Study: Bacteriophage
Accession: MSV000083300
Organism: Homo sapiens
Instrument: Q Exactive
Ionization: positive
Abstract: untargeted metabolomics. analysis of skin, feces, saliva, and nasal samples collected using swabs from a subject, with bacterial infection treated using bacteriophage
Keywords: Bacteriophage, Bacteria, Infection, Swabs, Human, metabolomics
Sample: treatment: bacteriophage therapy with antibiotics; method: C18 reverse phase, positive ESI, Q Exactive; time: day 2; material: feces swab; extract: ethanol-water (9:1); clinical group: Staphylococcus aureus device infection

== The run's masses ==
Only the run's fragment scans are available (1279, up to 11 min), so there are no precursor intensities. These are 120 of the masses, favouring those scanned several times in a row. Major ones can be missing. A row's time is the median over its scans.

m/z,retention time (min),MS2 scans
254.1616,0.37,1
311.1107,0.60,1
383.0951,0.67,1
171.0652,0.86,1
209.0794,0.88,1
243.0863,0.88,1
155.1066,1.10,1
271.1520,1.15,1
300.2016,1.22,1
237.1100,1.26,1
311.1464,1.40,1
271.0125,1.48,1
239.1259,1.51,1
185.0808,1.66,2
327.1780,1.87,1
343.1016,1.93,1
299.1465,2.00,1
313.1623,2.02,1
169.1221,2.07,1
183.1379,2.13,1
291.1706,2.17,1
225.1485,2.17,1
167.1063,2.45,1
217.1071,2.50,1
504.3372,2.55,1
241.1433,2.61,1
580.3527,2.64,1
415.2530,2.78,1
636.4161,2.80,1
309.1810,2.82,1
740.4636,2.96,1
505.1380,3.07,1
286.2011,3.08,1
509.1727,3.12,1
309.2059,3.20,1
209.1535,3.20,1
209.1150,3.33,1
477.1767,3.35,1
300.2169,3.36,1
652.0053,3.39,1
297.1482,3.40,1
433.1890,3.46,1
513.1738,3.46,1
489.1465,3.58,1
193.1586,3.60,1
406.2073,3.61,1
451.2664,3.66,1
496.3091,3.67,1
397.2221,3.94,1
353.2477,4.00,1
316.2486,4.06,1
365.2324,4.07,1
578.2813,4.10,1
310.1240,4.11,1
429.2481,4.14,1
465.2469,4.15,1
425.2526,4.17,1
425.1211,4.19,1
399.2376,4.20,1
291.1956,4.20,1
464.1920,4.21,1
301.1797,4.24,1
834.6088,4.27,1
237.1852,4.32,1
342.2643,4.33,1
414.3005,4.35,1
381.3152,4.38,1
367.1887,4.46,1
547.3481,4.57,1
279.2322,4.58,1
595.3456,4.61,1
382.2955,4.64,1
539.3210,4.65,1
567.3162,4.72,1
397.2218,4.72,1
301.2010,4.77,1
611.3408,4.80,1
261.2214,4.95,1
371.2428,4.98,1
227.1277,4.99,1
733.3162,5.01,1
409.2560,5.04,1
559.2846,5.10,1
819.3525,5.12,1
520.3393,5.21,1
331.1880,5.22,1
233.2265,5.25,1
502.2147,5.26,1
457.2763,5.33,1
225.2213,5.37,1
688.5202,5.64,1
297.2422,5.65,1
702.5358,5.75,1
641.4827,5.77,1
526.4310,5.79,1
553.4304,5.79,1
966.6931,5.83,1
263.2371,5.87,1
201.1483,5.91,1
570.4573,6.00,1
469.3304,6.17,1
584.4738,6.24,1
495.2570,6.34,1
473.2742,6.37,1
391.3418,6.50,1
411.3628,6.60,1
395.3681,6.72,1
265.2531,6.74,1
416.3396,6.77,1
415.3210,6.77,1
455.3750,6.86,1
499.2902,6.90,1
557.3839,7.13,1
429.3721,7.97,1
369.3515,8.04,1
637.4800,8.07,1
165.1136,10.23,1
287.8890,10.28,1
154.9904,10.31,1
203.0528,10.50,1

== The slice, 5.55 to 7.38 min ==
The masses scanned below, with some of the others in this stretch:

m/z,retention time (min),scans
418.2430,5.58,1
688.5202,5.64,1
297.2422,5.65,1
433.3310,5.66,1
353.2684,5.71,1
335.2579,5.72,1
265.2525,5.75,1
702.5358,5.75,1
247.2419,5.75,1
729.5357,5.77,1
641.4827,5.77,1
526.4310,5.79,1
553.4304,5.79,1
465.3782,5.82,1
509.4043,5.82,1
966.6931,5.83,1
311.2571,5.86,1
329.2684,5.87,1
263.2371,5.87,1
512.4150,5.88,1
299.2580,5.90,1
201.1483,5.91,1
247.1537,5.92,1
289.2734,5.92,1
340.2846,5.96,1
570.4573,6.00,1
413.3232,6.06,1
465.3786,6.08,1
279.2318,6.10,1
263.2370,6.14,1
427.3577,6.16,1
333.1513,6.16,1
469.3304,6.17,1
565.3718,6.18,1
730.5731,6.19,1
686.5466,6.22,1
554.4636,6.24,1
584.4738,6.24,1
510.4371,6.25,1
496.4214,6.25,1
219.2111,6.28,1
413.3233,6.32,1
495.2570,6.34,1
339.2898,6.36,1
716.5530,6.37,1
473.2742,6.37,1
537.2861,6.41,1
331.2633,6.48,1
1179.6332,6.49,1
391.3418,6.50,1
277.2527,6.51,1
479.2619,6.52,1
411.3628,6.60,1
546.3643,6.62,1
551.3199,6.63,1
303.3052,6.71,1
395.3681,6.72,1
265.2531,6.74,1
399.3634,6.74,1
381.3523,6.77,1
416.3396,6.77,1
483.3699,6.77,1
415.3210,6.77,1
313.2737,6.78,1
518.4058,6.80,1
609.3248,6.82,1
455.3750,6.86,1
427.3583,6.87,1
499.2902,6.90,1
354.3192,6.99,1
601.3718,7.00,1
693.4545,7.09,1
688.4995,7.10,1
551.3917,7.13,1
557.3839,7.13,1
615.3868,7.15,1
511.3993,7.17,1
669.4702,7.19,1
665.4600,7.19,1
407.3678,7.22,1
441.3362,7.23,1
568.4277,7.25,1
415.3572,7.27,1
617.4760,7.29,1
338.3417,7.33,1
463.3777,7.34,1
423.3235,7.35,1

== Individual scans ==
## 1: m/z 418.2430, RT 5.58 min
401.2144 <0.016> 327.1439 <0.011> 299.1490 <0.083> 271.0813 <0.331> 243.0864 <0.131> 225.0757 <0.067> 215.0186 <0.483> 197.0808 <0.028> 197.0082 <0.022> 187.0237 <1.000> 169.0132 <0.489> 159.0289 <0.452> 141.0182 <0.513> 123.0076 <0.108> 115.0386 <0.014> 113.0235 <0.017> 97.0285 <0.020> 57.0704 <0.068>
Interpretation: C20H36NO8+; most likely C20H32O8 as [M+NH4]+. No structure assigned. Likely class: Carboxylic acids and derivatives.
Fragment ions:
  57.0704 = C4H9+
  141.0182 = C6H5O4+
  159.0289 = C6H7O5+
  169.0132 = C7H5O5+
  187.0237 = C7H7O6+
  215.0186 = C8H7O7+
  225.0757 = C11H13O5+
  243.0864 = C11H15O6+
  299.1490 = C15H23O6+

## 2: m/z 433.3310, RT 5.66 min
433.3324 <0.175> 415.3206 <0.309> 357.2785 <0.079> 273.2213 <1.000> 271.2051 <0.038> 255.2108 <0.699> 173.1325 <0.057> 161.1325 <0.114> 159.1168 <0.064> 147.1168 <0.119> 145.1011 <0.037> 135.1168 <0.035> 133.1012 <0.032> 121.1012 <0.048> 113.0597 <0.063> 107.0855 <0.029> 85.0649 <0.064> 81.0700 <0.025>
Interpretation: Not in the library, but it fragments like Tigogenin (CC1CCC2(OC1)OC1CC3C4CCC5CC(O)CCC5(C)C4CCC3(C)C1C2C) offset by +15.9949 = +O. (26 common, 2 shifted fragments) Formula C27H44O4, [M+H]+. Reads as an extra oxygen (hydroxylated or oxidized form). Treat the relationship as a lead only.
Fragment ions:
  81.0700 = C6H9+
  85.0649 = C5H9O+
  107.0855 = C8H11+
  121.1012 = C9H13+
  133.1012 = C10H13+
  135.1168 = C10H15+
  145.1011 = C11H13+
  147.1168 = C11H15+
  159.1168 = C12H15+
  161.1325 = C12H17+
  173.1325 = C13H17+
  255.2108 = C19H27+
  271.2051 = C19H27O+
  273.2213 = C19H29O+
  433.3324 = precursor

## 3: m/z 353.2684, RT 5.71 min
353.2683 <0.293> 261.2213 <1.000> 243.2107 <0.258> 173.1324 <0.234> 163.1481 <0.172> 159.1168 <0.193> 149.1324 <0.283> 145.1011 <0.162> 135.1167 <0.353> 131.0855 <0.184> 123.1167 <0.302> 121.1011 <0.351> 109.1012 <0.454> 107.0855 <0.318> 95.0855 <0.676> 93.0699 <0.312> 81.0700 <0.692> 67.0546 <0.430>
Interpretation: Lipid MG 18:3 (C21H36O4, [M+H]+); chains and positions are not fixed.
Fragment ions:
  67.0546 = C5H7+
  81.0700 = C6H9+
  93.0699 = C7H9+
  95.0855 = C7H11+
  107.0855 = C8H11+
  109.1012 = C8H13+
  121.1011 = C9H13+
  123.1167 = C9H15+
  131.0855 = C10H11+
  135.1167 = C10H15+
  145.1011 = C11H13+
  149.1324 = C11H17+
  159.1168 = C12H15+
  163.1481 = C12H19+
  173.1324 = C13H17+
  243.2107 = C18H27+
  261.2213 = C18H29O+
  353.2683 = precursor

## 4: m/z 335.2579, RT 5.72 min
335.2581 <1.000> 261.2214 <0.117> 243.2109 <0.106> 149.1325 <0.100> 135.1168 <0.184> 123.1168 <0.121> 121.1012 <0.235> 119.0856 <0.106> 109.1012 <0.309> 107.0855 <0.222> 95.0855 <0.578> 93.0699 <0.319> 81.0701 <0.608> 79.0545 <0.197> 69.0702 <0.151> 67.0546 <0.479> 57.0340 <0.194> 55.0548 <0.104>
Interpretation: Appears at about the same time as scan 3, and together they fit one molecule, C21H36O4, as [M+H]+ there and [M+H-H2O]+ here. So this ion is probably C21H35O3+.
Fragment ions:
  55.0548 = C4H7+
  57.0340 = C3H5O+
  67.0546 = C5H7+
  69.0702 = C5H9+
  79.0545 = C6H7+
  81.0701 = C6H9+
  93.0699 = C7H9+
  95.0855 = C7H11+
  107.0855 = C8H11+
  109.1012 = C8H13+
  119.0856 = C9H11+
  121.1012 = C9H13+
  123.1168 = C9H15+
  135.1168 = C10H15+
  149.1325 = C11H17+
  243.2109 = C18H27+
  261.2214 = C18H29O+
  335.2581 = precursor

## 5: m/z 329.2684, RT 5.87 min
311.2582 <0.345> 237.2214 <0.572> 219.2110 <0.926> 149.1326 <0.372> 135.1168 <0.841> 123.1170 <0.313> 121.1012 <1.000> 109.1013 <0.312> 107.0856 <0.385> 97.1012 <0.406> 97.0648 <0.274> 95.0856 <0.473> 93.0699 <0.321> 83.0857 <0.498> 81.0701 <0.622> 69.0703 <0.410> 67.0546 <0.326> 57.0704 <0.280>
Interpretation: C19H37O4+; most likely C19H36O4 as [M+H]+. No structure assigned. Likely class: Glycerolipids.
Fragment ions:
  57.0704 = C4H9+
  67.0546 = C5H7+
  69.0703 = C5H9+
  81.0701 = C6H9+
  83.0857 = C6H11+
  93.0699 = C7H9+
  95.0856 = C7H11+
  97.0648 = C6H9O+
  97.1012 = C7H13+
  107.0856 = C8H11+
  109.1013 = C8H13+
  121.1012 = C9H13+
  123.1170 = C9H15+
  135.1168 = C10H15+
  149.1326 = C11H17+
  219.2110 = C16H27+
  237.2214 = C16H29O+
  311.2582 = C19H35O3+

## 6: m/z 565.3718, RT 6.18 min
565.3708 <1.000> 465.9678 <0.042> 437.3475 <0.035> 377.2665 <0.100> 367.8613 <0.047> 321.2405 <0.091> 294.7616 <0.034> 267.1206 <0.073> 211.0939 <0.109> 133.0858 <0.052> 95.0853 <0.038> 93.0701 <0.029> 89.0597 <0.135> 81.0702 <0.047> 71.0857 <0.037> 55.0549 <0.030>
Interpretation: Fragments with one fitting formula: 133.0858 C6H13O3+, 95.0853 C7H11+, 93.0701 C7H9+, 89.0597 C4H9O2+, 81.0702 C6H9+, 71.0857 C5H11+. Often a marker: 133.0858 (polyethylene glycol unit), 89.0597 (polyethylene glycol unit); isomers are possible. Tentative formulas, best first: C30H54NaO8+ 0.45. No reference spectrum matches.

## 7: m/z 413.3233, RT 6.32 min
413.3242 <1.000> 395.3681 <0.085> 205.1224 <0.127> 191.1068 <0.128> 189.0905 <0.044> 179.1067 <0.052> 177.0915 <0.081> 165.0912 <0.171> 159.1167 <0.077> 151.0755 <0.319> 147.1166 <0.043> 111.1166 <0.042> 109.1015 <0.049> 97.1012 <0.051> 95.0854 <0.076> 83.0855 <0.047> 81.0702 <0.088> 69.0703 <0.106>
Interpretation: Ion formula probably C22H46NaO5+. Another ion of the same compound would help confirm this.

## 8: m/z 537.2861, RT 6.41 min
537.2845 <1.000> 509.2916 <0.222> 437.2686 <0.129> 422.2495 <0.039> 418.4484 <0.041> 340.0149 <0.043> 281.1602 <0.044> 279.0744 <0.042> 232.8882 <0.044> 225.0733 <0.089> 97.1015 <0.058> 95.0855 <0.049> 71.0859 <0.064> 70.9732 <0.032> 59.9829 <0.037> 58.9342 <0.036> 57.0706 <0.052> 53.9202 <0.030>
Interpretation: Ion formula probably C33H37N4O3+. Likely class: Tetrapyrroles and derivatives. This scan alone may not settle the call.
Candidates for C33H36N4O3 [M+H]+, with the chance of each:
  0.09 C=Cc1c(C)c2[nH]c1=CC1=NC(=Cc3[nH]c4c(c3C)C(=O)OC(=O)C4C3N=C(C=2)C(C)C3CCC)C(CC)=C1C
  0.06 C=Cc1c(C)c2cc3nc(c(C)c4nc(cc5[nH]c(cc1[nH]2)c(C)c5CC)C(C)=C4)C(CCC(=O)OC=O)C3C
  0.03 C=Cc1c2[nH]c(c1C)C=C1NC(=C3CC(=O)OC(=O)c4c3[nH]c(c4C)C=c3[nH]c(c(C)c3CC)=C2)C(CC)C1C
  0.82 not listed
Fragment ions:
  57.0706 = C4H9+
  71.0859 = C5H11+
  95.0855 = C7H11+
  97.1015 = C7H13+
  281.1602 = C13H21N4O3+
  422.2495 = C30H32NO+
  437.2686 = C29H33N4+
  509.2916 = C32H37N4O2+
  537.2845 = precursor

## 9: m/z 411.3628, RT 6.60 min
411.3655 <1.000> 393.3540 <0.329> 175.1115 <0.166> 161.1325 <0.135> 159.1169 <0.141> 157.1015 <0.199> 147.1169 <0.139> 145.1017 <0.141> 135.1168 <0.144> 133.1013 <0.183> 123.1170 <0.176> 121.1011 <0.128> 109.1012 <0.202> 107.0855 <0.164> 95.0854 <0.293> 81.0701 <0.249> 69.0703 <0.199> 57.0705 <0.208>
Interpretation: Fragments with one fitting formula: 161.1325 C12H17+, 159.1169 C12H15+, 157.1015 C12H13+, 147.1169 C11H15+, 145.1017 C11H13+, 135.1168 C10H15+, 133.1013 C10H13+, 123.1170 C9H15+, 121.1011 C9H13+, 109.1012 C8H13+, 107.0855 C8H11+, 95.0854 C7H11+, 81.0701 C6H9+, 69.0703 C5H9+, 57.0705 C4H9+. Formula: undetermined. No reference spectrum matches.

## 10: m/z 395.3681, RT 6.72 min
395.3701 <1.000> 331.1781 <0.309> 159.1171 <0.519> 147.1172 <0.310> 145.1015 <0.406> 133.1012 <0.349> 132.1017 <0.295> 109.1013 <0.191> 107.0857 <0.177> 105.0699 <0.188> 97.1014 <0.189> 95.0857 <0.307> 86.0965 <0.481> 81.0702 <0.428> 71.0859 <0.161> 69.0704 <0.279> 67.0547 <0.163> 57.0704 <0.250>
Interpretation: Fragments with one fitting formula: 159.1171 C12H15+, 147.1172 C11H15+, 145.1015 C11H13+, 133.1012 C10H13+, 132.1017 C6H14NO2+, 109.1013 C8H13+, 107.0857 C8H11+, 105.0699 C8H9+, 97.1014 C7H13+, 95.0857 C7H11+, 86.0965 C5H12N+, 81.0702 C6H9+, 71.0859 C5H11+, 69.0704 C5H9+, 67.0547 C5H7+, 57.0704 C4H9+. Often a marker: 86.0965 (leucine or isoleucine immonium); isomers are possible. Formula: undetermined. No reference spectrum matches.

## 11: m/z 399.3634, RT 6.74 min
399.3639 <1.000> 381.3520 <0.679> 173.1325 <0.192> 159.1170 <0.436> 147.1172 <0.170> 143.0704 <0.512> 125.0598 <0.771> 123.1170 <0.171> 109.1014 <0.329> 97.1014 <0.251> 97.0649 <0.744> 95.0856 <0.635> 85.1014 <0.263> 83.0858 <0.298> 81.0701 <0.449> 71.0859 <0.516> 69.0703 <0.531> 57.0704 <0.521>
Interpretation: Ion formula C28H47O+; adduct and structure open. Likely class: Steroids and steroid derivatives.
Fragment ions:
  57.0704 = C4H9+
  69.0703 = C5H9+
  71.0859 = C5H11+
  81.0701 = C6H9+
  83.0858 = C6H11+
  85.1014 = C6H13+
  95.0856 = C7H11+
  97.0649 = C6H9O+
  97.1014 = C7H13+
  109.1014 = C8H13+
  123.1170 = C9H15+
  147.1172 = C11H15+
  159.1170 = C12H15+
  173.1325 = C13H17+
  381.3520 = C28H45+
  399.3639 = precursor

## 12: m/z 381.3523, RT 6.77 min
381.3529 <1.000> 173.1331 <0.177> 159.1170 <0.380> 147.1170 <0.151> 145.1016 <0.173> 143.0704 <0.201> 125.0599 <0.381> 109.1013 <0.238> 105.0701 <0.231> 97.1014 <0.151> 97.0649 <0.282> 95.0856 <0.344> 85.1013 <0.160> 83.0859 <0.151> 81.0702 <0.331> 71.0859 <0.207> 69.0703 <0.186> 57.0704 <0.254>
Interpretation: C28H45+; most likely C28H48O2 as [M+H-2H2O]+. No structure assigned. Likely class: Steroids and steroid derivatives.
Fragment ions:
  57.0704 = C4H9+
  69.0703 = C5H9+
  71.0859 = C5H11+
  81.0702 = C6H9+
  83.0859 = C6H11+
  85.1013 = C6H13+
  95.0856 = C7H11+
  97.1014 = C7H13+
  105.0701 = C8H9+
  109.1013 = C8H13+
  145.1016 = C11H13+
  147.1170 = C11H15+
  159.1170 = C12H15+
  173.1331 = C13H17+
  381.3529 = precursor

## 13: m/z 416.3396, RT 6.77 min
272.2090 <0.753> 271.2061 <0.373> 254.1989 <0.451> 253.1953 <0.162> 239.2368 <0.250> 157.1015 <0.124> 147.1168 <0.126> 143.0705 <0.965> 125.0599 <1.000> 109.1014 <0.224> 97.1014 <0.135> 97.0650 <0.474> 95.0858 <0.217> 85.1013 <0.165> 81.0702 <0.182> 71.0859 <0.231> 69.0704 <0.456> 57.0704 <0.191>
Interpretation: Fragments with one fitting formula: 157.1015 C12H13+, 147.1168 C11H15+, 143.0705 C7H11O3+, 125.0599 C7H9O2+, 109.1014 C8H13+, 97.1014 C7H13+, 97.0650 C6H9O+, 95.0858 C7H11+, 85.1013 C6H13+, 81.0702 C6H9+, 71.0859 C5H11+, 69.0704 C5H9+, 57.0704 C4H9+. Formula: undetermined. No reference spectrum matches.

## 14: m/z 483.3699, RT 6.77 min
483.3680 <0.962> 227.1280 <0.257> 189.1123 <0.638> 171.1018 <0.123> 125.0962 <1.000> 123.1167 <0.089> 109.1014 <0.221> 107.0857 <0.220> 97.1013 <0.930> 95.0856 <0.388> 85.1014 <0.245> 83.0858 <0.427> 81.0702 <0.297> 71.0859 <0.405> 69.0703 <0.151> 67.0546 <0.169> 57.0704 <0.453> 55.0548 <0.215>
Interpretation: Fragments with one fitting formula: 171.1018 C9H15O3+, 125.0962 C8H13O+, 123.1167 C9H15+, 109.1014 C8H13+, 107.0857 C8H11+, 97.1013 C7H13+, 95.0856 C7H11+, 85.1014 C6H13+, 83.0858 C6H11+, 81.0702 C6H9+, 71.0859 C5H11+, 69.0703 C5H9+, 67.0546 C5H7+, 57.0704 C4H9+, 55.0548 C4H7+. Tentative formulas, best first: C28H51O6+ 0.45. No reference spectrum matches.

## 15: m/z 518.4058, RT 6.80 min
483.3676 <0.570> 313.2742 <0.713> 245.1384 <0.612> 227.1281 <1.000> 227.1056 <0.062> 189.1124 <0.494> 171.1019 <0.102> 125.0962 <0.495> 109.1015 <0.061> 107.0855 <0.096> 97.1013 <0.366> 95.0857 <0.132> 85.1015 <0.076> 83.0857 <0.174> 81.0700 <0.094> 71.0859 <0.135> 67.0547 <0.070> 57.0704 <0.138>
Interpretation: Ion formula probably C28H56NO7+.
Fragment ions:
  57.0704 = C4H9+
  67.0547 = C5H7+
  71.0859 = C5H11+
  81.0700 = C6H9+
  83.0857 = C6H11+
  85.1015 = C6H13+
  95.0857 = C7H11+
  97.1013 = C7H13+
  107.0855 = C8H11+
  109.1015 = C8H13+
  125.0962 = C8H13O+
  171.1019 = C9H15O3+
  189.1124 = C9H17O4+
  227.1281 = C12H19O4+
  245.1384 = C12H21O5+
  313.2742 = C19H37O3+
  483.3676 = C28H51O6+

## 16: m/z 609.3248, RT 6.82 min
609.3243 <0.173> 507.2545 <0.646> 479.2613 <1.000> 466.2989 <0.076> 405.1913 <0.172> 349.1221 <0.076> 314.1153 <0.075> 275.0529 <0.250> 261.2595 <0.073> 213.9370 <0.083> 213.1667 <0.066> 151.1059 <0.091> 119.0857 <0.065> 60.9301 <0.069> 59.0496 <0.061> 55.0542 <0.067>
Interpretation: Ion formula probably C30H50NaO11+.
Fragment ions:
  55.0542 = C4H7+
  59.0496 = C3H7O+
  119.0857 = C9H11+
  275.0529 = C12H12NaO6+
  479.2613 = C24H40NaO8+
  609.3243 = precursor

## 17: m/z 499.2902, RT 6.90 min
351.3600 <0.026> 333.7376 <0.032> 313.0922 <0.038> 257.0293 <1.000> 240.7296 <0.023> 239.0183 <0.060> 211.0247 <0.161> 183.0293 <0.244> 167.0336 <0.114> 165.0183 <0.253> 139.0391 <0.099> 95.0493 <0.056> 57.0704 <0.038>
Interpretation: Tentative formulas, best first: C26H43O9+ 0.86. Under C26H43O9+: fragments: 257.0293 C10H9O8+, 239.0183 C10H7O7+, 211.0247 C9H7O6+, 183.0293 C8H7O5+, 167.0336 C8H7O4+, 165.0183 C8H5O4+, 139.0391 C7H7O3+, 95.0493 C6H7O+. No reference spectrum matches.

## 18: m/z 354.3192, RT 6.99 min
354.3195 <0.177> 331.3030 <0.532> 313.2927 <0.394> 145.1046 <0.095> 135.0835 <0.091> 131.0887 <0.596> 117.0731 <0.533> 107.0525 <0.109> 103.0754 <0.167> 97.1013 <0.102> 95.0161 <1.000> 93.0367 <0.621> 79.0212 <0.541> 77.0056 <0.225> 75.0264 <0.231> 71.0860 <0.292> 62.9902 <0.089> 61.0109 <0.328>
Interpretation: Fragments with one fitting formula: 103.0754 C5H11O2+, 97.1013 C7H13+, 71.0860 C5H11+. Formula: undetermined. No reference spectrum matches.

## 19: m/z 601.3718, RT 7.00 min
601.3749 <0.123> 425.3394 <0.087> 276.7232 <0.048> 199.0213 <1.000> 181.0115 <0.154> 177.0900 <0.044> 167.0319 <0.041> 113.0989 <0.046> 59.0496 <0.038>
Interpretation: C33H54NaO8+; most likely C33H54O8 as [M+Na]+. No structure assigned.
Candidates for C33H54O8 [M+Na]+, with the chance of each:
  0.12 CC(C)CC(=O)CC(C)C1CCC2C3CCC4CC(OC5OC(C(=O)O)C(O)C(O)C5O)CCC4(C)C3CCC12C
  0.88 not listed
Fragment ions:
  167.0319 = C6H8NaO4+
  181.0115 = C6H6NaO5+
  199.0213 = C6H8NaO6+
  425.3394 = C27H46NaO2+
  601.3749 = precursor

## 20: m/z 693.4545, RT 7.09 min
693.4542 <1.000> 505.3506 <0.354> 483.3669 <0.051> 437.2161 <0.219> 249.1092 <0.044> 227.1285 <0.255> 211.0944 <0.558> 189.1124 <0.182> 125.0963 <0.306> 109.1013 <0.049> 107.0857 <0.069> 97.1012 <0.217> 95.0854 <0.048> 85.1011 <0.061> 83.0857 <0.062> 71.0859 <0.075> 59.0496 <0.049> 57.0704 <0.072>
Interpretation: Ion formula probably C37H66NaO10+.
Fragment ions:
  57.0704 = C4H9+
  59.0496 = C3H7O+
  71.0859 = C5H11+
  83.0857 = C6H11+
  85.1011 = C6H13+
  95.0854 = C7H11+
  97.1012 = C7H13+
  107.0857 = C8H11+
  109.1013 = C8H13+
  125.0963 = C8H13O+
  189.1124 = C9H17O4+
  211.0944 = C9H16NaO4+
  227.1285 = C12H19O4+
  249.1092 = C12H18NaO4+
  437.2161 = C21H34NaO8+
  505.3506 = C28H50NaO6+
  693.4542 = precursor

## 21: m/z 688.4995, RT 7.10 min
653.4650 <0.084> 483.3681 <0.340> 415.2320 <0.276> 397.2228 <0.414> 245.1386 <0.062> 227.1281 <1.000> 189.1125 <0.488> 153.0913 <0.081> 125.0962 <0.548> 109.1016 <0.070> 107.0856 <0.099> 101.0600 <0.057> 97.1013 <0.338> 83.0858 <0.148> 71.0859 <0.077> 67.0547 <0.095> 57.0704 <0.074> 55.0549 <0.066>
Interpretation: Ion formula probably C37H70NO10+.
Fragment ions:
  55.0549 = C4H7+
  57.0704 = C4H9+
  67.0547 = C5H7+
  71.0859 = C5H11+
  83.0858 = C6H11+
  97.1013 = C7H13+
  101.0600 = C5H9O2+
  107.0856 = C8H11+
  109.1016 = C8H13+
  125.0962 = C8H13O+
  153.0913 = C9H13O2+
  189.1125 = C9H17O4+
  227.1281 = C12H19O4+
  245.1386 = C12H21O5+
  415.2320 = C21H35O8+
  483.3681 = C28H51O6+
  653.4650 = C37H65O9+

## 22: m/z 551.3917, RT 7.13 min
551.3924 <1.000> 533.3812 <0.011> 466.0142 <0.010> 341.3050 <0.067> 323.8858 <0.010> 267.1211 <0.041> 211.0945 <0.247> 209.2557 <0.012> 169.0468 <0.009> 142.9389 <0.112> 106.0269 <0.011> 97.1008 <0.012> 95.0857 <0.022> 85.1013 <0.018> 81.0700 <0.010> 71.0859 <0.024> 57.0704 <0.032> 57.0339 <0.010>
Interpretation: Ion formula probably C30H56NaO7+.
Fragment ions:
  57.0704 = C4H9+
  71.0859 = C5H11+
  85.1013 = C6H13+
  95.0857 = C7H11+
  97.1008 = C7H13+
  211.0945 = C9H16NaO4+
  267.1211 = C12H20NaO5+
  341.3050 = C21H41O3+
  533.3812 = C30H54NaO6+
  551.3924 = precursor

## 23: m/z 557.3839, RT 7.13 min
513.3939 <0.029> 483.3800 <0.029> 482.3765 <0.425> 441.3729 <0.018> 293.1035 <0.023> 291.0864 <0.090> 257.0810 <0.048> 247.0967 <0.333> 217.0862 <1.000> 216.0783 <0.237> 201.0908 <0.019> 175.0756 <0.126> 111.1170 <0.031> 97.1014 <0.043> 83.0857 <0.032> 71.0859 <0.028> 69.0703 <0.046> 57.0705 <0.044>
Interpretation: C34H53O6+; most likely C34H52O6 as [M+H]+. No structure assigned.
Fragment ions:
  57.0705 = C4H9+
  69.0703 = C5H9+
  97.1014 = C7H13+
  175.0756 = C11H11O2+
  216.0783 = C13H12O3+•
  217.0862 = C13H13O3+
  247.0967 = C14H15O4+
  257.0810 = C15H13O4+
  291.0864 = C15H15O6+
  482.3765 = C32H50O3+•

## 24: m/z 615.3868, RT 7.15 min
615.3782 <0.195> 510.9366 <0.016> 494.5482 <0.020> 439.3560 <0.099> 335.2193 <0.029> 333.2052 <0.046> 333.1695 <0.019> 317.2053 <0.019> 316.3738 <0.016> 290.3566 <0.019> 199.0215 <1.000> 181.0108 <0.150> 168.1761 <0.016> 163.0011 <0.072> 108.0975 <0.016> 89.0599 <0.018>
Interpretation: Ion formula probably C34H56NaO8+.
Fragment ions:
  163.0011 = C6H4NaO4+
  181.0108 = C6H6NaO5+
  199.0215 = C6H8NaO6+
  333.2052 = C20H29O4+
  439.3560 = C28H48NaO2+

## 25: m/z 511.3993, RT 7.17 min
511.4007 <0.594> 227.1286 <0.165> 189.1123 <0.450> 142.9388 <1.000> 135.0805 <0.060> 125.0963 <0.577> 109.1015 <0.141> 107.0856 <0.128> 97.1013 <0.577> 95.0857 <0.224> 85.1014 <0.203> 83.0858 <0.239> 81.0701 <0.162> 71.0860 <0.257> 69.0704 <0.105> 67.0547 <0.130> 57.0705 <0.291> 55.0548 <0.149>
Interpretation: Ion formula probably C30H55O6+. Likely class: Glycerolipids.
Fragment ions:
  55.0548 = C4H7+
  57.0705 = C4H9+
  67.0547 = C5H7+
  69.0704 = C5H9+
  71.0860 = C5H11+
  81.0701 = C6H9+
  83.0858 = C6H11+
  85.1014 = C6H13+
  95.0857 = C7H11+
  97.1013 = C7H13+
  107.0856 = C8H11+
  109.1015 = C8H13+
  125.0963 = C8H13O+
  135.0805 = C9H11O+
  189.1123 = C9H17O4+
  227.1286 = C12H19O4+
  511.4007 = precursor

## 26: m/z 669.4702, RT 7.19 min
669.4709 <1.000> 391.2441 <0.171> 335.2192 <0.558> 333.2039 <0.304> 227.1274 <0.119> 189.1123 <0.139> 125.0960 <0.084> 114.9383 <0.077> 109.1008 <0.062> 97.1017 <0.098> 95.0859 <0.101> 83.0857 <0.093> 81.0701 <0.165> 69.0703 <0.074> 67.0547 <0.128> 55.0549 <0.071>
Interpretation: Ion formula probably C39H66NaO7+.
Fragment ions:
  55.0549 = C4H7+
  67.0547 = C5H7+
  69.0703 = C5H9+
  81.0701 = C6H9+
  83.0857 = C6H11+
  95.0859 = C7H11+
  97.1017 = C7H13+
  109.1008 = C8H13+
  125.0960 = C8H13O+
  189.1123 = C9H17O4+
  227.1274 = C12H19O4+
  333.2039 = C18H30NaO4+
  335.2192 = C18H32NaO4+
  669.4709 = precursor

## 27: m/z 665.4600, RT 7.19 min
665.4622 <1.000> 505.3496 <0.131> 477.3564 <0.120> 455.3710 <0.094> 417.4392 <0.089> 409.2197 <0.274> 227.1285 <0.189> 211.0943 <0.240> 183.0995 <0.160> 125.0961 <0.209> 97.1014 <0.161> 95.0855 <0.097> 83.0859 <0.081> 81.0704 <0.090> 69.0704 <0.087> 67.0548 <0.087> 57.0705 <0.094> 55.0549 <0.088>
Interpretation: Ion formula probably C36H66NaO9+.
Fragment ions:
  55.0549 = C4H7+
  57.0705 = C4H9+
  67.0548 = C5H7+
  69.0704 = C5H9+
  81.0704 = C6H9+
  83.0859 = C6H11+
  95.0855 = C7H11+
  97.1014 = C7H13+
  125.0961 = C8H13O+
  183.0995 = C8H16NaO3+
  211.0943 = C9H16NaO4+
  227.1285 = C12H19O4+
  409.2197 = C20H34NaO7+
  455.3710 = C25H52NaO5+
  505.3496 = C28H50NaO6+
  665.4622 = precursor

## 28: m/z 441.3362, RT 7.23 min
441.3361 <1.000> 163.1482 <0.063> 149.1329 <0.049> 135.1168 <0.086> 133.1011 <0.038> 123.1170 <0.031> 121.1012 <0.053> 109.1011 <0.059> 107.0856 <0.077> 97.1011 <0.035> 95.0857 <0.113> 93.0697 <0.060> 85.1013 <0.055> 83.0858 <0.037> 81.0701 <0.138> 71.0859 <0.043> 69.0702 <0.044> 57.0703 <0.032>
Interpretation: Ion formula probably C29H45O3+. This scan alone may not settle the call.
Fragment ions:
  57.0703 = C4H9+
  69.0702 = C5H9+
  71.0859 = C5H11+
  81.0701 = C6H9+
  83.0858 = C6H11+
  85.1013 = C6H13+
  93.0697 = C7H9+
  95.0857 = C7H11+
  97.1011 = C7H13+
  107.0856 = C8H11+
  109.1011 = C8H13+
  121.1012 = C9H13+
  123.1170 = C9H15+
  133.1011 = C10H13+
  135.1168 = C10H15+
  149.1329 = C11H17+
  163.1482 = C12H19+
  441.3361 = precursor

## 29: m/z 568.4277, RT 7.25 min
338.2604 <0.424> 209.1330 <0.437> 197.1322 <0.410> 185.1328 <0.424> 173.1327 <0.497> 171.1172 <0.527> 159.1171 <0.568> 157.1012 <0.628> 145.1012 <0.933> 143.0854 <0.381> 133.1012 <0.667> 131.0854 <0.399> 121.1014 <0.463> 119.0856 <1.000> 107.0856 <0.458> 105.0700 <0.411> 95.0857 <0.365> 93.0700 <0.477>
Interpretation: Fragments with one fitting formula: 173.1327 C13H17+, 171.1172 C13H15+, 159.1171 C12H15+, 157.1012 C12H13+, 145.1012 C11H13+, 143.0854 C11H11+, 133.1012 C10H13+, 131.0854 C10H11+, 121.1014 C9H13+, 119.0856 C9H11+, 107.0856 C8H11+, 105.0700 C8H9+, 95.0857 C7H11+, 93.0700 C7H9+. Tentative formulas, best first: C36H59NO2P+ 0.18. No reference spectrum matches.

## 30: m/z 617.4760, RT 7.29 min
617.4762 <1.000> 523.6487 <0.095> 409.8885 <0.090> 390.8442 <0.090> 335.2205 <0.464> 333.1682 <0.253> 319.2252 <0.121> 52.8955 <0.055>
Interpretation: Ion formula probably C36H66NaO6+. This scan alone may not settle the call.
Fragment ions:
  319.2252 = C18H32NaO3+
  333.1682 = C17H26NaO5+
  335.2205 = C18H32NaO4+
  617.4762 = precursor

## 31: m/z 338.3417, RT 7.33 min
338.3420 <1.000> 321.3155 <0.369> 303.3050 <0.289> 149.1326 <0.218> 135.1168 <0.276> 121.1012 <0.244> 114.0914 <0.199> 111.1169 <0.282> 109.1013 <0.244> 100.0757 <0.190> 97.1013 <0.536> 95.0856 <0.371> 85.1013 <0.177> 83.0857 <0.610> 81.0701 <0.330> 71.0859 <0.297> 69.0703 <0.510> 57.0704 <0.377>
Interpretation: C22H44NO+; most likely C22H43NO as [M+H]+. No structure assigned. Likely class: Fatty Acyls.
Fragment ions:
  57.0704 = C4H9+
  69.0703 = C5H9+
  71.0859 = C5H11+
  81.0701 = C6H9+
  83.0857 = C6H11+
  85.1013 = C6H13+
  95.0856 = C7H11+
  97.1013 = C7H13+
  100.0757 = C5H10NO+
  109.1013 = C8H13+
  111.1169 = C8H15+
  114.0914 = C6H12NO+
  121.1012 = C9H13+
  135.1168 = C10H15+
  149.1326 = C11H17+
  303.3050 = C22H39+
  321.3155 = C22H41O+
  338.3420 = precursor

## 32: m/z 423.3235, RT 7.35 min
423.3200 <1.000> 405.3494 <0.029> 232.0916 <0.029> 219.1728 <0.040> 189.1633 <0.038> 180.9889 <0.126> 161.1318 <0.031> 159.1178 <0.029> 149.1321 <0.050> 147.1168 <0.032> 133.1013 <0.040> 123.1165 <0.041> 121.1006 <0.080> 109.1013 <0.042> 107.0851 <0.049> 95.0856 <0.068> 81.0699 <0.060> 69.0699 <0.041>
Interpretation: Fragments with one fitting formula: 149.1321 C11H17+, 147.1168 C11H15+, 133.1013 C10H13+, 123.1165 C9H15+, 121.1006 C9H13+, 109.1013 C8H13+, 107.0851 C8H11+, 95.0856 C7H11+, 81.0699 C6H9+, 69.0699 C5H9+. Formula: undetermined. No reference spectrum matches.

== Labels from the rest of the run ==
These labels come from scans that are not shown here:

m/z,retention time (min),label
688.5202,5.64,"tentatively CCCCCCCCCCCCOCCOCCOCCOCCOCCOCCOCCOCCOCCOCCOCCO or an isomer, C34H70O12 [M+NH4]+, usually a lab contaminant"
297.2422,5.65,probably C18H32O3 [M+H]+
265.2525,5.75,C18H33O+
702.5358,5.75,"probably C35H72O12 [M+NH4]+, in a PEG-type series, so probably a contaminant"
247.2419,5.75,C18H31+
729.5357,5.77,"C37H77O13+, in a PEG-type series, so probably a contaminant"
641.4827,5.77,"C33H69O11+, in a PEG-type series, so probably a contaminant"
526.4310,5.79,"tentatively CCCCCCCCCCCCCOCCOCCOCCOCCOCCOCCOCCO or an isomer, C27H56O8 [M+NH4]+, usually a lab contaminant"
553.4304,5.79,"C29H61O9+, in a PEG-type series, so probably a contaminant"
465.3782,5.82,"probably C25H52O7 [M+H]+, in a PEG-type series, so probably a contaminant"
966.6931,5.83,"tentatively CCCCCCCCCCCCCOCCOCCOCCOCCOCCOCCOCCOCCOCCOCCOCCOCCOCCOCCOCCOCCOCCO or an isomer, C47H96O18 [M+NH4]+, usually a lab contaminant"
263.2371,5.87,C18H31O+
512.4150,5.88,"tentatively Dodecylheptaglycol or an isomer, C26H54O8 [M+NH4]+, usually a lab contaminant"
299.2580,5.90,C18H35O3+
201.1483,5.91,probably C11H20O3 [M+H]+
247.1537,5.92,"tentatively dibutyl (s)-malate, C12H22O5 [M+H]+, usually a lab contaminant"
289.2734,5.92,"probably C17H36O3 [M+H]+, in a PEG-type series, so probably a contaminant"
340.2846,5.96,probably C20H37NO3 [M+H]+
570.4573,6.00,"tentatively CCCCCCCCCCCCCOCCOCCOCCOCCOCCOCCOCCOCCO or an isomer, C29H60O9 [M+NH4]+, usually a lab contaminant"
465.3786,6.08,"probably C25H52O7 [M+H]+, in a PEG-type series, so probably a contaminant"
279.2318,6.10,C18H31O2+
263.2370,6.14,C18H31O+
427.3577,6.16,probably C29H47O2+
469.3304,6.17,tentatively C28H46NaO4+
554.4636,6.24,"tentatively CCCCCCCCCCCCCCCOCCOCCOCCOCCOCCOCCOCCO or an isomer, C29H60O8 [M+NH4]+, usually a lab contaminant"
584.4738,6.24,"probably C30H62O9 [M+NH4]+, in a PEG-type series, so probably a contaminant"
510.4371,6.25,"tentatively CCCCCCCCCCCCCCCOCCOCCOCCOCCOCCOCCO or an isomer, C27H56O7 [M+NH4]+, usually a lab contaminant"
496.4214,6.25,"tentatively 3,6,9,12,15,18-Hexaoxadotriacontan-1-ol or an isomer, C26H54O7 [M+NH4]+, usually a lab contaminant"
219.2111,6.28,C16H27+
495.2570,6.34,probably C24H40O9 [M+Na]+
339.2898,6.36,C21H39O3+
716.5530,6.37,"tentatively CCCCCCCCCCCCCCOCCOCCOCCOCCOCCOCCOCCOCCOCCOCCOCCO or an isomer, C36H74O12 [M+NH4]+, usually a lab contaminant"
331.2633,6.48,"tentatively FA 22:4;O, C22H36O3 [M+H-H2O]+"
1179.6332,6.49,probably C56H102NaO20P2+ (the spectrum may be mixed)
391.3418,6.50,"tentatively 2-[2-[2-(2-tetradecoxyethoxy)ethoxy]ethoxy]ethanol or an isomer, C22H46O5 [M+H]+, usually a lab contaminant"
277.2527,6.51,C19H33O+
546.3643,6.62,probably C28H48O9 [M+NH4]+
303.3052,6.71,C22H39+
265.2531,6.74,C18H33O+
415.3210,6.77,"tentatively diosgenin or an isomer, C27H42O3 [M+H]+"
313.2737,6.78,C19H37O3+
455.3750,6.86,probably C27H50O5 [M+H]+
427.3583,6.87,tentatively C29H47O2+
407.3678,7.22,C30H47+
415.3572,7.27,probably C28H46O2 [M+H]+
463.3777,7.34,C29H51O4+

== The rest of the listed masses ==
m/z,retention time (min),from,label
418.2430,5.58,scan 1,probably C20H32O8 [M+NH4]+
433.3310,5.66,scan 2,probably C27H44O4 [M+H]+
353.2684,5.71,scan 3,"MG 18:3, C21H36O4 [M+H]+"
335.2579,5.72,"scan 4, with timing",probably [M+H-H2O]+ of the molecule that gives 353.2684 (MG 18:3)
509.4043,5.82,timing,"probably [M+H]+ of the molecule that gives 526.4310 (tentatively CCCCCCCCCCCCCOCCOCCOCCOCCOCCOCCOCCO or an isomer), usually a lab contaminant"
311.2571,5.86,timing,probably [M+H-H2O]+ of the molecule that gives 329.2684 (C19H36O4)
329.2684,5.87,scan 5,probably C19H36O4 [M+H]+
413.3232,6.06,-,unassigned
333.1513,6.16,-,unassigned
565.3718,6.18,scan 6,unassigned
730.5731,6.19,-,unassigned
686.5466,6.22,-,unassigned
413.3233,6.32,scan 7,tentatively C22H46NaO5+
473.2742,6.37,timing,probably [M+H]+ of the molecule that gives 495.2570 (C24H40O9)
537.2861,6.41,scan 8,tentatively C33H37N4O3+
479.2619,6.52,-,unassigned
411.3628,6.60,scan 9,unassigned
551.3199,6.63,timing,probably [M+Na]+ of the molecule that gives 546.3643 (C28H48O9)
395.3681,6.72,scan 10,unassigned
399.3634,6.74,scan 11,C28H47O+
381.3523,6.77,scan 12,probably C28H48O2 [M+H-2H2O]+
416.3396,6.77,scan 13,unassigned
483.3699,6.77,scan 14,unassigned
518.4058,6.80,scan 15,tentatively C28H56NO7+
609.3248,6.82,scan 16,tentatively C30H50NaO11+
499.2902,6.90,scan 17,unassigned
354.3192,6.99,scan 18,unassigned
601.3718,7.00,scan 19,probably C33H54O8 [M+Na]+
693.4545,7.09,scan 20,tentatively C37H66NaO10+
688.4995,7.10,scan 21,tentatively C37H70NO10+
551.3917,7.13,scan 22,tentatively C30H56NaO7+
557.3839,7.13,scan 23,probably C34H52O6 [M+H]+
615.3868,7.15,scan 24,tentatively C34H56NaO8+
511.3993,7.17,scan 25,tentatively C30H55O6+
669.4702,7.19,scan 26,tentatively C39H66NaO7+
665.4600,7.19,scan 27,tentatively C36H66NaO9+
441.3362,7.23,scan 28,tentatively C29H45O3+
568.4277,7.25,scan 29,unassigned
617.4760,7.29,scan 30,tentatively C36H66NaO6+
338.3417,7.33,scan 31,probably C22H43NO [M+H]+
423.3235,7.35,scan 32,unassigned

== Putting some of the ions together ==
- At 5.71 min, 2 masses probably come from one molecule, MG 18:3 (C21H36O4): 353.2684 [M+H]+ and 335.2579 [M+H-H2O]+.
- At 5.79 min, 2 masses probably come from one molecule, tentatively CCCCCCCCCCCCCOCCOCCOCCOCCOCCOCCOCCO or an isomer (C27H56O8), usually a lab contaminant: 526.4310 [M+NH4]+ and 509.4043 [M+H]+.
- At 5.87 min, 2 masses probably come from one molecule, C19H36O4: 329.2684 [M+H]+ and 311.2571 [M+H-H2O]+.
- At 6.34 min, 2 masses probably come from one molecule, C24H40O9: 495.2570 [M+Na]+ and 473.2742 [M+H]+.
- At 6.62 min, 2 masses probably come from one molecule, C28H48O9: 546.3643 [M+NH4]+ and 551.3199 [M+Na]+.